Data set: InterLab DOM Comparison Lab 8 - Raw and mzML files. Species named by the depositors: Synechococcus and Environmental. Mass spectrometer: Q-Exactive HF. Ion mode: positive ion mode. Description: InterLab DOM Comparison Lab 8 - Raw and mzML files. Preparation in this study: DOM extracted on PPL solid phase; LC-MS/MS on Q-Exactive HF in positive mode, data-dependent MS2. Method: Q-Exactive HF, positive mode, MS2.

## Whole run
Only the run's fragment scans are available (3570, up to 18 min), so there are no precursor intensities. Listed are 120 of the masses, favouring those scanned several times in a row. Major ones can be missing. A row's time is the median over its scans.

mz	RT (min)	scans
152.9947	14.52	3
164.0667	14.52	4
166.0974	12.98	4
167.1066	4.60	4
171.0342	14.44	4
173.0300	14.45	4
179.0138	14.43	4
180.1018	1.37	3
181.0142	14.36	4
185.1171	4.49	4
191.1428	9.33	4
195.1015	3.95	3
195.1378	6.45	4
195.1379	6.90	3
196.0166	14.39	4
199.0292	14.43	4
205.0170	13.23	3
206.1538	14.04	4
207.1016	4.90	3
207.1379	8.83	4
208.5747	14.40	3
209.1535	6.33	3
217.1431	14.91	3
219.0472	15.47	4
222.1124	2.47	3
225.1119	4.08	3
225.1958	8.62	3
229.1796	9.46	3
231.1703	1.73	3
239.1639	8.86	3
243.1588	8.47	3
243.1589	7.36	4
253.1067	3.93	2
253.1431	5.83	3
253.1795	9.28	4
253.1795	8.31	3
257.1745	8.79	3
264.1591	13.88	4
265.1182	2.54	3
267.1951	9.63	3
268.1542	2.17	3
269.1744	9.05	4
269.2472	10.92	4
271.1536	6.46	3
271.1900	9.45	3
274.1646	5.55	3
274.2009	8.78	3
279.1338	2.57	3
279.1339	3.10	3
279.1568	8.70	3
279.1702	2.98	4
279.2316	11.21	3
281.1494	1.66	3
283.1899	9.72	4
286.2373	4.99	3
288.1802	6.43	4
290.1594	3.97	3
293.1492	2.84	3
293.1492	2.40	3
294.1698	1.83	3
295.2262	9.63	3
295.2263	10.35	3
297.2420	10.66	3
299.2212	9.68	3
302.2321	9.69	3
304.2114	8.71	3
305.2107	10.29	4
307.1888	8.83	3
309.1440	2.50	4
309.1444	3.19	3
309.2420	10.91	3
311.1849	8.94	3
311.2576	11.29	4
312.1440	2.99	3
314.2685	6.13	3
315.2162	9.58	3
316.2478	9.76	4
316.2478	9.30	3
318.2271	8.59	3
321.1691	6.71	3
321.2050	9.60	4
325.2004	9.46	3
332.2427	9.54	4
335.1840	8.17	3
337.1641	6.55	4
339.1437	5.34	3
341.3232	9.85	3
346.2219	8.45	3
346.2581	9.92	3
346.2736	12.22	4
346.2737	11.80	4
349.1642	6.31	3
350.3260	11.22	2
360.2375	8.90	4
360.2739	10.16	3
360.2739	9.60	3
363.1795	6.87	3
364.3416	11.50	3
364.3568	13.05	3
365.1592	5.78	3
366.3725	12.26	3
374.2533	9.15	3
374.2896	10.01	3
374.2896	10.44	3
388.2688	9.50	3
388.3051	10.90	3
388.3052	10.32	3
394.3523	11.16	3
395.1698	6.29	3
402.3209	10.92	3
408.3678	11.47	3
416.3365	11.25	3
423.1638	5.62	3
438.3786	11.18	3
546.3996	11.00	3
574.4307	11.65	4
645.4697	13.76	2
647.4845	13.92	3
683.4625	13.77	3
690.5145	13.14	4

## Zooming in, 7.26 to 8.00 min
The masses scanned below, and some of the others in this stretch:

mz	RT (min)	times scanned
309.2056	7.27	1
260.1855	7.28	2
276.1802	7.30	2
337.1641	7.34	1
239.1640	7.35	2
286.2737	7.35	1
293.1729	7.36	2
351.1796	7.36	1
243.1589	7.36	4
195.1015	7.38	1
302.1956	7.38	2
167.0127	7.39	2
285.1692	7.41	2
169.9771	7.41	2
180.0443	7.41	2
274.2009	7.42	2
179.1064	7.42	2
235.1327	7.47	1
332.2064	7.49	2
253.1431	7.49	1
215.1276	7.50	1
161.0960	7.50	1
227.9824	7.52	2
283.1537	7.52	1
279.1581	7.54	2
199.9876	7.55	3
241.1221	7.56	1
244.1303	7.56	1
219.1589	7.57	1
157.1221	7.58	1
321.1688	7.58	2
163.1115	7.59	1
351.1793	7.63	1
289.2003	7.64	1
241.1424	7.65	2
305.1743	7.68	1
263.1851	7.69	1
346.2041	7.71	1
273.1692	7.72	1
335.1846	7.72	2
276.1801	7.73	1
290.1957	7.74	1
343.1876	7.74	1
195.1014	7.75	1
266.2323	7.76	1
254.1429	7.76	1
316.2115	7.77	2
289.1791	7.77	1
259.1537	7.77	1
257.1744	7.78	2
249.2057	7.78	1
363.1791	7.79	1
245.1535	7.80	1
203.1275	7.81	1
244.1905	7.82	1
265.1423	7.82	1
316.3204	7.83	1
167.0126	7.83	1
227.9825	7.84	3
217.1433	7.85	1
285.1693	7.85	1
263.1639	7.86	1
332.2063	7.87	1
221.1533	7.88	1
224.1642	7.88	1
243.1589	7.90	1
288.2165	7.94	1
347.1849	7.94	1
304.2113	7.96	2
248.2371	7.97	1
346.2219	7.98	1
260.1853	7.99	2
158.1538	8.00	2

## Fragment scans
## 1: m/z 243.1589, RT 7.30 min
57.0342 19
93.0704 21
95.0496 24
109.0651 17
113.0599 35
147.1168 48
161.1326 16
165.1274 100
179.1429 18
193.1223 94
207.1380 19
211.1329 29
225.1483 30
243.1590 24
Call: Ion formula C13H23O4+; adduct and structure open. (p = 1.00).
Peak formulas, by exact mass: 243.1590 C13H23O4+ (precursor); 225.1483 C13H21O3+ (H2O lost); 211.1329 C12H19O3+ (CH4O lost); 207.1380 C13H19O2+ (2 H2O lost); 193.1223 C12H17O2+; 179.1429 C12H19O+ (CH2O2 + H2O lost); 165.1274 C11H17O+ (C2H6O3 lost); 161.1326 C12H17+; 147.1168 C11H15+; 113.0599 C6H9O2+ (C7H14O2 lost); 109.0651 C7H9O+ (C6H14O3 lost); 95.0496 C6H7O+ (C7H16O3 lost); 93.0704 C7H9+ (C6H14O4 lost); 57.0342 C3H5O+ (C10H18O3 lost)

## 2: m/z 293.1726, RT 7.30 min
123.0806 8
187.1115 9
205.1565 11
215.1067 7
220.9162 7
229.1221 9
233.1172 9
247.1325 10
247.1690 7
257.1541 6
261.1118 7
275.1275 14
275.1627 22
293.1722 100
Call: Losses from the precursor: H2O to 275.1627, C2H6O to 247.1325. Low-mass fragments fit 123.0806 C8H11O+.

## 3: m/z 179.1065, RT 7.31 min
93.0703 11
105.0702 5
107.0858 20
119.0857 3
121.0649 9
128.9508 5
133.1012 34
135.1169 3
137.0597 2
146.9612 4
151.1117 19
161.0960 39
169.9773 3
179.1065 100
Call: Ion formula C11H15O2+; adduct and structure open. (p = 1.00).
Peak formulas, by exact mass: 179.1065 C11H15O2+ (precursor); 161.0960 C11H13O+ (H2O lost); 151.1117 C10H15O+ (CO lost); 137.0597 C8H9O2+ (C3H6 lost); 135.1169 C10H15+ (CO2 lost); 133.1012 C10H13+ (CH2O2 lost); 121.0649 C8H9O+ (C3H6O lost); 119.0857 C9H11+ (C2H4O2 lost); 107.0858 C8H11+ (C3H4O2 lost); 105.0702 C8H9+ (C3H6O2 lost); 93.0703 C7H9+ (C4H6O2 lost)

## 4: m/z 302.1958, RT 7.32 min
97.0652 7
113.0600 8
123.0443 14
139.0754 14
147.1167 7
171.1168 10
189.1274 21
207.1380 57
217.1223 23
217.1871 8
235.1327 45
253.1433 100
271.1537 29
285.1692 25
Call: Ion formula C15H28NO5+; adduct and structure open. (p = 1.00).
Peak formulas, by exact mass: 285.1692 C15H25O5+ (NH3 lost); 271.1537 C14H23O5+ (CH5N lost); 253.1433 C14H21O4+; 235.1327 C14H19O3+; 217.1223 C14H17O2+; 207.1380 C13H19O2+; 189.1274 C13H17O+; 171.1168 C13H15+; 147.1167 C11H15+; 139.0754 C8H11O2+ (C7H17NO3 lost); 123.0443 C7H7O2+; 113.0600 C6H9O2+ (C9H19NO3 lost); 97.0652 C6H9O+

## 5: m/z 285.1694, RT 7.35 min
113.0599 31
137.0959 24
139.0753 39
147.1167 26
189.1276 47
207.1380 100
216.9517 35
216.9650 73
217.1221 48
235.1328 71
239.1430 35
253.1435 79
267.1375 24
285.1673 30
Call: C15H25O5+; most likely C15H24O5 as [M+H]+. No structure assigned. (p = 0.90).
Peak formulas, by exact mass: 285.1673 C15H25O5+ (precursor); 253.1435 C14H21O4+ (CH4O lost); 235.1328 C14H19O3+; 217.1221 C14H17O2+; 207.1380 C13H19O2+ (C2H6O3 lost); 189.1276 C13H17O+; 147.1167 C11H15+ (C4H10O5 lost); 139.0753 C8H11O2+ (C7H14O3 lost); 137.0959 C9H13O+ (C6H12O4 lost); 113.0599 C6H9O2+ (C9H16O3 lost)

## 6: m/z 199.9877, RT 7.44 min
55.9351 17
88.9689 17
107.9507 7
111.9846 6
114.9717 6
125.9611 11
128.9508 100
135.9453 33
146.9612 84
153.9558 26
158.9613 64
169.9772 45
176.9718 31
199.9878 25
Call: Reads as inorganic or metal-containing ion. (p = 0.80)

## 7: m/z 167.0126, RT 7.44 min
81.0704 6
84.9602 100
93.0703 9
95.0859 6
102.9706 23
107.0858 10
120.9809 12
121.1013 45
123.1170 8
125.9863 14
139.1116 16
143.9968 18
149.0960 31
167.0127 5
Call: Reads as inorganic or metal-containing ion. This scan alone may not settle the call. (p = 0.78)

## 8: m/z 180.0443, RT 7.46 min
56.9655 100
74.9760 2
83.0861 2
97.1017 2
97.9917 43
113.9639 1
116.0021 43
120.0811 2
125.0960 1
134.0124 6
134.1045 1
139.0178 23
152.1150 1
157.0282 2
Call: Probably not a sample metabolite as such: calcium adduct ion, CaC6H10N3O+. (p = 0.94)

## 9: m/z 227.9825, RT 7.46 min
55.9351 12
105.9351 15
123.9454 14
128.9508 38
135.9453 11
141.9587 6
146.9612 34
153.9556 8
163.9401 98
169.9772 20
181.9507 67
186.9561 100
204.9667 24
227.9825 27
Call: Reads as inorganic or metal-containing ion. (p = 0.80)

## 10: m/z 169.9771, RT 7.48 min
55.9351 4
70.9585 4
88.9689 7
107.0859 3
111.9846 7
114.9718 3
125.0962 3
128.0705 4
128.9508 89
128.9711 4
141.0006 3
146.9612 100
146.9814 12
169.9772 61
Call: Reads as inorganic or metal-containing ion. (p = 0.80)

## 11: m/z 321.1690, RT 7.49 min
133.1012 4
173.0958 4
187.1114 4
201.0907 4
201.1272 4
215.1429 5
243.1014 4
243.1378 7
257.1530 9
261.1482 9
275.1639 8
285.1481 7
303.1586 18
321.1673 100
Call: Losses from the precursor: H2O to 303.1586, CH2O2 to 275.1639, C2H4O2 to 261.1482, CH2O2 + H2O to 257.1530. Low-mass fragments fit 133.1012 C10H13+.

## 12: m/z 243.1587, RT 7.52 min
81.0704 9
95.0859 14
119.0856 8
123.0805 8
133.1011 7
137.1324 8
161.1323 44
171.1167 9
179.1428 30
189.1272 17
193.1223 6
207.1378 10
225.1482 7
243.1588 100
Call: C13H23O4+; most likely C13H22O4 as [M+H]+. No structure assigned. (p = 0.96).
Peak formulas, by exact mass: 243.1588 C13H23O4+ (precursor); 225.1482 C13H21O3+ (H2O lost); 207.1378 C13H19O2+ (2 H2O lost); 193.1223 C12H17O2+; 189.1272 C13H17O+ (3 H2O lost); 179.1428 C12H19O+ (CH2O2 + H2O lost); 171.1167 C13H15+; 161.1323 C12H17+; 137.1324 C10H17+ (C3H6O4 lost); 133.1011 C10H13+; 123.0805 C8H11O+ (C5H12O3 lost); 119.0856 C9H11+; 95.0859 C7H11+ (C6H12O4 lost); 81.0704 C6H9+ (C7H14O4 lost)

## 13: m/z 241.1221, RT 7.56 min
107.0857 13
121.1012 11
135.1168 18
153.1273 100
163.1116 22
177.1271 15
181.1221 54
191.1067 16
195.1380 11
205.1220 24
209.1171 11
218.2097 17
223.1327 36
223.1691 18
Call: Tentative composition C16H17O2+.

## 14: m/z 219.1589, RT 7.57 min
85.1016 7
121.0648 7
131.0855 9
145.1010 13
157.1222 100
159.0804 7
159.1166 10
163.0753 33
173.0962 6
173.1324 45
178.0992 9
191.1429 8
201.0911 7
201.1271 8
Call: Likely 2-(2-hydroxyethoxy)ethyl heptanoate, CCCCCCC(=O)OCCOCCO (C11H22O4, [M+H]+). (p = 0.70). Likely class: Fatty Acyls.
Peak formulas, by exact mass: 157.1222 C9H17O2+ (C2H6O2 lost); 131.0855 C10H11+; 121.0648 C8H9O+; 85.1016 C6H13+ (C5H10O4 lost)
Chance of each structure for C11H22O4 [M+H]+: 2-(2-hydroxyethoxy)ethyl heptanoate, CCCCCCC(=O)OCCOCCO, p=0.70; not listed, p=0.30

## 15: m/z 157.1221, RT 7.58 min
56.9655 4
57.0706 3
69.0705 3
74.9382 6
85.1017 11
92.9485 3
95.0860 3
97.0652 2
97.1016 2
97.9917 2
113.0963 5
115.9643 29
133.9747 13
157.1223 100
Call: Ion formula C9H17O2+; adduct and structure open. Possibly formed in the source.

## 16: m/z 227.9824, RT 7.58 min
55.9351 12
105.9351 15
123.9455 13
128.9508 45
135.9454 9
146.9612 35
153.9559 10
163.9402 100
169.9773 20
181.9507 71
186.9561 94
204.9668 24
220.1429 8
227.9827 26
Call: Reads as inorganic or metal-containing ion. (p = 0.80)

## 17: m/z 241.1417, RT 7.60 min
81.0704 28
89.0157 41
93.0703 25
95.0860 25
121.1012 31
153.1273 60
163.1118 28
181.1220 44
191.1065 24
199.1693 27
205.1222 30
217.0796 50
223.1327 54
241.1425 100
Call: Losses from the precursor: H2O to 223.1327, 2 H2O to 205.1222, C2H4O2 to 181.1220. Low-mass fragments fit 163.1118 C11H15O+, 153.1273 C10H17O+, 121.1012 C9H13+.

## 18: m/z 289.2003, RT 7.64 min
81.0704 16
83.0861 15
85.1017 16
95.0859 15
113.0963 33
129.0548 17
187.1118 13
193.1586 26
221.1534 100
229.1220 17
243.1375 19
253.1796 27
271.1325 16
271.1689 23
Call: Losses from the precursor: 2 H2O to 253.1796. Candidate ion formulas, none certain: C15H29O5+, score 0.58. If right, neutral C15H28O5, [M+H]+. Under C15H29O5+: peaks explained: 253.1796 C15H25O3+, 221.1534 C14H21O2+, 193.1586 C13H21O+, 187.1118 C13H15O+, 129.0548 C6H9O3+, 113.0963 C7H13O+, 95.0859 C7H11+, 85.1017 C6H13+, 83.0861 C6H11+, 81.0704 C6H9+.

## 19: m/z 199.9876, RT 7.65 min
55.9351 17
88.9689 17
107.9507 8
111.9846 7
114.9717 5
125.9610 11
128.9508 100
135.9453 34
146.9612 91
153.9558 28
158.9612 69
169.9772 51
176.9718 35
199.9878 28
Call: Reads as inorganic or metal-containing ion. (p = 0.80)

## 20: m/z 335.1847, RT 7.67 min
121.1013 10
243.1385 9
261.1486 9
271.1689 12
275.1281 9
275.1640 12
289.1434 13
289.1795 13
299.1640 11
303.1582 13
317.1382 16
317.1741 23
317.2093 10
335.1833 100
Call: Losses from the precursor: H2O to 317.1741, CH4O to 303.1582, CH2O2 to 289.1795, C2H6O to 289.1434. Low-mass fragments fit 121.1013 C9H13+.

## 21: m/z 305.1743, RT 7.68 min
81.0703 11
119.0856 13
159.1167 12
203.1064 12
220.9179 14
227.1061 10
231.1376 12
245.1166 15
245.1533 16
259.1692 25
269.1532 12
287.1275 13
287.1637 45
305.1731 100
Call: Losses from the precursor: H2O to 287.1637, 2 H2O to 269.1532, CH2O2 to 259.1692, C2H4O2 to 245.1533. Candidate ion formulas, none certain: C18H25O4+, score 0.93. Under C18H25O4+: fragment formulas: 287.1637 C18H23O3+, 269.1532 C18H21O2+, 259.1692 C17H23O2+, 245.1533 C16H21O2+, 245.1166 C15H17O3+, 231.1376 C15H19O2+, 227.1061 C15H15O2+, 203.1064 C13H15O2+, 159.1167 C12H15+, 119.0856 C9H11+, 81.0703 C6H9+.

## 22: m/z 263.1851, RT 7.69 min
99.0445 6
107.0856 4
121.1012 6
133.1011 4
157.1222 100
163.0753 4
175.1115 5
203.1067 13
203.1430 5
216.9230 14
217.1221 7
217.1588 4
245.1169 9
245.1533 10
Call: Likely 2-[2-(2-hydroxyethoxy)ethoxy]ethyl heptanoate, CCCCCCC(=O)OCCOCCOCCO (C13H26O5, [M+H]+). (p = 0.70). Likely class: Fatty Acyls.
Peak formulas, by exact mass: 175.1115 C12H15O+; 157.1222 C9H17O2+ (C4H10O3 lost); 121.1012 C9H13+; 99.0445 C5H7O2+
Chance of each structure for C13H26O5 [M+H]+: 2-[2-(2-hydroxyethoxy)ethoxy]ethyl heptanoate, CCCCCCC(=O)OCCOCCOCCO, p=0.70; not listed, p=0.30

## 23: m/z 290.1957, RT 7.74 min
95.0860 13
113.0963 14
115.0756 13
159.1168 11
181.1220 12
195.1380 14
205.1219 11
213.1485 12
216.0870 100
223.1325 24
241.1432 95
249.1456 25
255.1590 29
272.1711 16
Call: C14H28NO5+; most likely C14H24O5 as [M+NH4]+. No structure assigned. (p = 0.72).
Peak formulas, by exact mass: 255.1590 C14H23O4+ (H2O + NH3 lost); 241.1432 C13H21O4+; 223.1325 C13H19O3+; 213.1485 C12H21O3+ (C2H7NO2 lost); 205.1219 C13H17O2+; 195.1380 C12H19O2+; 181.1220 C11H17O2+; 159.1168 C12H15+; 115.0756 C6H11O2+ (C8H17NO3 lost); 113.0963 C7H13O+ (C7H15NO4 lost); 95.0860 C7H11+ (C7H17NO5 lost)

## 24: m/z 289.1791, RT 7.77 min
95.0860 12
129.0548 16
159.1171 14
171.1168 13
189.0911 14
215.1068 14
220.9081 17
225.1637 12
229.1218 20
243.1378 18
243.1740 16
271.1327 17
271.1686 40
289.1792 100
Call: Ion formula C18H25O3+; adduct and structure open. Possibly formed in the source. (p = 0.91).
Peak formulas, by exact mass: 289.1792 C18H25O3+ (precursor); 243.1740 C17H23O+ (CH2O2 lost); 243.1378 C16H19O2+ (C2H6O lost); 229.1218 C15H17O2+ (C3H8O lost); 225.1637 C17H21+ (CH2O2 + H2O lost); 215.1068 C14H15O2+ (C4H10O lost); 189.0911 C12H13O2+ (C6H12O lost); 171.1168 C13H15+ (C5H10O3 lost); 159.1171 C12H15+ (C6H10O3 lost); 129.0548 C6H9O3+ (C12H16 lost); 95.0860 C7H11+ (C11H14O3 lost)

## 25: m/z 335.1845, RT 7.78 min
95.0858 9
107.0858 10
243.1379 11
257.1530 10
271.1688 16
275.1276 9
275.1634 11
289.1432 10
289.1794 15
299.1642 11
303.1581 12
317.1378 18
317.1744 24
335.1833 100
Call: Losses from the precursor: H2O to 317.1744, CH4O to 303.1581, CH2O2 to 289.1794, CH2O2 + H2O to 271.1688. Low-mass fragments fit 107.0858 C8H11+, 95.0858 C7H11+.

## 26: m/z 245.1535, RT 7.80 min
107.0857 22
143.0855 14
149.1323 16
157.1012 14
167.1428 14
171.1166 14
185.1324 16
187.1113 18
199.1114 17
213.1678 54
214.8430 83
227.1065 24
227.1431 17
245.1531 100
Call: Tentative composition C16H21O2+. (p = 0.77).
Peak formulas, by exact mass: 245.1531 C16H21O2+ (precursor); 227.1431 C16H19O+ (H2O lost); 199.1114 C14H15O+ (C2H6O lost); 187.1113 C13H15O+ (C3H6O lost); 185.1324 C14H17+ (C2H4O2 lost); 171.1166 C13H15+ (C3H6O2 lost); 157.1012 C12H13+ (C4H8O2 lost); 149.1323 C11H17+ (C5H4O2 lost); 143.0855 C11H11+ (C5H10O2 lost); 107.0857 C8H11+ (C8H10O2 lost)

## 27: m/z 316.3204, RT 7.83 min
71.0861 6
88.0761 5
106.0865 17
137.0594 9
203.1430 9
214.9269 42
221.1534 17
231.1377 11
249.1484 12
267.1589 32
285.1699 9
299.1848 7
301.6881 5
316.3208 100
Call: Low-mass fragments fit 106.0865 C4H12NO2+, 88.0761 C4H10NO+.

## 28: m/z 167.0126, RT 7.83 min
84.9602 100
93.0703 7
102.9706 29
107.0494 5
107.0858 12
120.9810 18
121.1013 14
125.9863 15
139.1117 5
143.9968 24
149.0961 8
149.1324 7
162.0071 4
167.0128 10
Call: Reads as inorganic or metal-containing ion. (p = 0.80)

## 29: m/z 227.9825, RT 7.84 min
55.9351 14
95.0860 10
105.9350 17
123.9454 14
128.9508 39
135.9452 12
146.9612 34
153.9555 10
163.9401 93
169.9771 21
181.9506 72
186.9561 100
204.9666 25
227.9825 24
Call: Reads as inorganic or metal-containing ion. (p = 0.80)

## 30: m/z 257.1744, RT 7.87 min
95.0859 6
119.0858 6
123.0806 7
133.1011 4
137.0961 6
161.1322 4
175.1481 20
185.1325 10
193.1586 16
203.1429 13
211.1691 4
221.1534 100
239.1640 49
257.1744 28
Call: C14H25O4+; most likely C14H24O4 as [M+H]+. No structure assigned. (p = 0.92).
Peak formulas, by exact mass: 257.1744 C14H25O4+ (precursor); 239.1640 C14H23O3+ (H2O lost); 221.1534 C14H21O2+ (2 H2O lost); 211.1691 C13H23O2+ (CH2O2 lost); 203.1429 C14H19O+ (3 H2O lost); 193.1586 C13H21O+ (CH2O2 + H2O lost); 185.1325 C14H17+; 175.1481 C13H19+; 161.1322 C12H17+; 137.0961 C9H13O+ (C5H12O3 lost); 133.1011 C10H13+; 123.0806 C8H11O+ (C6H14O3 lost); 119.0858 C9H11+; 95.0859 C7H11+ (C7H14O4 lost)

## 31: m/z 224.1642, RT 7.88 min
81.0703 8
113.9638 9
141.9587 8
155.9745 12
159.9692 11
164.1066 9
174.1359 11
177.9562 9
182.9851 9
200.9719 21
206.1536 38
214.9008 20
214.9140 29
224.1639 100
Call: Ion formula C13H22NO2+; adduct and structure open.

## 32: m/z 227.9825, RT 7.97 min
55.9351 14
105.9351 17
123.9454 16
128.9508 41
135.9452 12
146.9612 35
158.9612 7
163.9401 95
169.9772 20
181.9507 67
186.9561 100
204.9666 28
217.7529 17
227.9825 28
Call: Reads as inorganic or metal-containing ion. (p = 0.80)

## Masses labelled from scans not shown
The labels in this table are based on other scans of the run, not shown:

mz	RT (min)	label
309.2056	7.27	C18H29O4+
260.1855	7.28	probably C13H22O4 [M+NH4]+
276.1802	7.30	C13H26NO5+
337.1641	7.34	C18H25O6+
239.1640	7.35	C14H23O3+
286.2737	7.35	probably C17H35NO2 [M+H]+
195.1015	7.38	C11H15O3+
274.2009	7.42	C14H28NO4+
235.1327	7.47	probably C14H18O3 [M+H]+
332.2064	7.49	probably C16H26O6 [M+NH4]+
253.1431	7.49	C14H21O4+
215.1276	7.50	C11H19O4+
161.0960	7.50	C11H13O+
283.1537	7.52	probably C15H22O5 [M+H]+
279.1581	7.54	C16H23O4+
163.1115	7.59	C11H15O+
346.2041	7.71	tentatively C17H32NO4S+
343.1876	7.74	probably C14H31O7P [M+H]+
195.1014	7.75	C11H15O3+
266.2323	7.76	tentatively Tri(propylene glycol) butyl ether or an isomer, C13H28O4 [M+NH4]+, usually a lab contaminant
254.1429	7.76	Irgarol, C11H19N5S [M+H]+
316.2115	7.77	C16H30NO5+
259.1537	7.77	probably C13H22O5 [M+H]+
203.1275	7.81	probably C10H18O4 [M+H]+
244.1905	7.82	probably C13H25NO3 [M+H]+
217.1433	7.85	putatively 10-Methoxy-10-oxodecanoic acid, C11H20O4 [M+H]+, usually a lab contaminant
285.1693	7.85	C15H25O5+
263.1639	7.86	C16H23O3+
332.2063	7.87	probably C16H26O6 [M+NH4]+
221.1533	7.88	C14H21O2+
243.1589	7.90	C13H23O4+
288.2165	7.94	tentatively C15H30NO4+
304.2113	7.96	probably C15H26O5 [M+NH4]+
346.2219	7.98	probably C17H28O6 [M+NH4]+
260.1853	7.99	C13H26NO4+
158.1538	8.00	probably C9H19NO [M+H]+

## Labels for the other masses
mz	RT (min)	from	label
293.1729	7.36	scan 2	unlabelled
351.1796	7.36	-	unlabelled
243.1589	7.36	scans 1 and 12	probably C13H22O4 [M+H]+
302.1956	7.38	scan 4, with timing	probably [M+NH4]+ of the molecule that gives 285.1692 (C15H24O5)
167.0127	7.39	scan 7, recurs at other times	probably an inorganic or metal-containing ion (perhaps background, or a peak's tail)
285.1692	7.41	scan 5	probably C15H24O5 [M+H]+
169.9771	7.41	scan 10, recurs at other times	probably an inorganic or metal-containing ion (perhaps background, or a peak's tail)
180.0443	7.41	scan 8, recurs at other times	probably a calcium adduct ion (perhaps background, or a peak's tail)
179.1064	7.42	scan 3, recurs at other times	C11H15O2+ (perhaps background, or a peak's tail)
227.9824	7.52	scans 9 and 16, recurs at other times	probably an inorganic or metal-containing ion (perhaps background, or a peak's tail)
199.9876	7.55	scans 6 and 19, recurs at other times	probably an inorganic or metal-containing ion (perhaps background, or a peak's tail)
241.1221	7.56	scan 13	tentatively C16H17O2+
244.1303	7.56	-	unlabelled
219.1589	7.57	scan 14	likely 2-(2-hydroxyethoxy)ethyl heptanoate, C11H22O4 [M+H]+, usually a lab contaminant
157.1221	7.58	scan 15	probably C9H17O2+
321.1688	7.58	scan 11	unlabelled
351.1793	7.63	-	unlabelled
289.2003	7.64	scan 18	unlabelled
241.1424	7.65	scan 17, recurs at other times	unlabelled (perhaps background, or a peak's tail)
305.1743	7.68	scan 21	unlabelled
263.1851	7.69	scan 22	likely 2-[2-(2-hydroxyethoxy)ethoxy]ethyl heptanoate, C13H26O5 [M+H]+, usually a lab contaminant
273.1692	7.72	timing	probably [M+H]+ of the molecule that gives 290.1957 (C14H24O5)
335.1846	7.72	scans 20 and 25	unlabelled
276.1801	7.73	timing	probably [M+NH4]+ of the molecule that gives 259.1537 (C13H22O5)
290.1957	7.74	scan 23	probably C14H24O5 [M+NH4]+
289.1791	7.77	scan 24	probably C18H25O3+
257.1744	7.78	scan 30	probably C14H24O4 [M+H]+
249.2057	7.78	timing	probably [M+H]+ of the molecule that gives 266.2323 (tentatively Tri(propylene glycol) butyl ether or an isomer), usually a lab contaminant
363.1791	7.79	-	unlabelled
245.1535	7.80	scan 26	tentatively C16H21O2+
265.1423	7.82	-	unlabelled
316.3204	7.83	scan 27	unlabelled
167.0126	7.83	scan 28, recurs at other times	probably an inorganic or metal-containing ion (perhaps background, or a peak's tail)
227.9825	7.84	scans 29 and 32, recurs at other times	probably an inorganic or metal-containing ion (perhaps background, or a peak's tail)
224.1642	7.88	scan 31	probably C13H22NO2+
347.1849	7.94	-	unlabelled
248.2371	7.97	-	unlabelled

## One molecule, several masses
- At 7.41 min, 2 masses probably come from one molecule, C15H24O5: 285.1692 [M+H]+ and 302.1956 [M+NH4]+.
- At 7.74 min, 2 masses probably come from one molecule, C14H24O5: 290.1957 [M+NH4]+ and 273.1692 [M+H]+.
- At 7.76 min, 2 masses probably come from one molecule, tentatively Tri(propylene glycol) butyl ether or an isomer (C13H28O4), usually a lab contaminant: 266.2323 [M+NH4]+ and 249.2057 [M+H]+.
- At 7.77 min, 2 masses probably come from one molecule, C13H22O5: 259.1537 [M+H]+ and 276.1801 [M+NH4]+.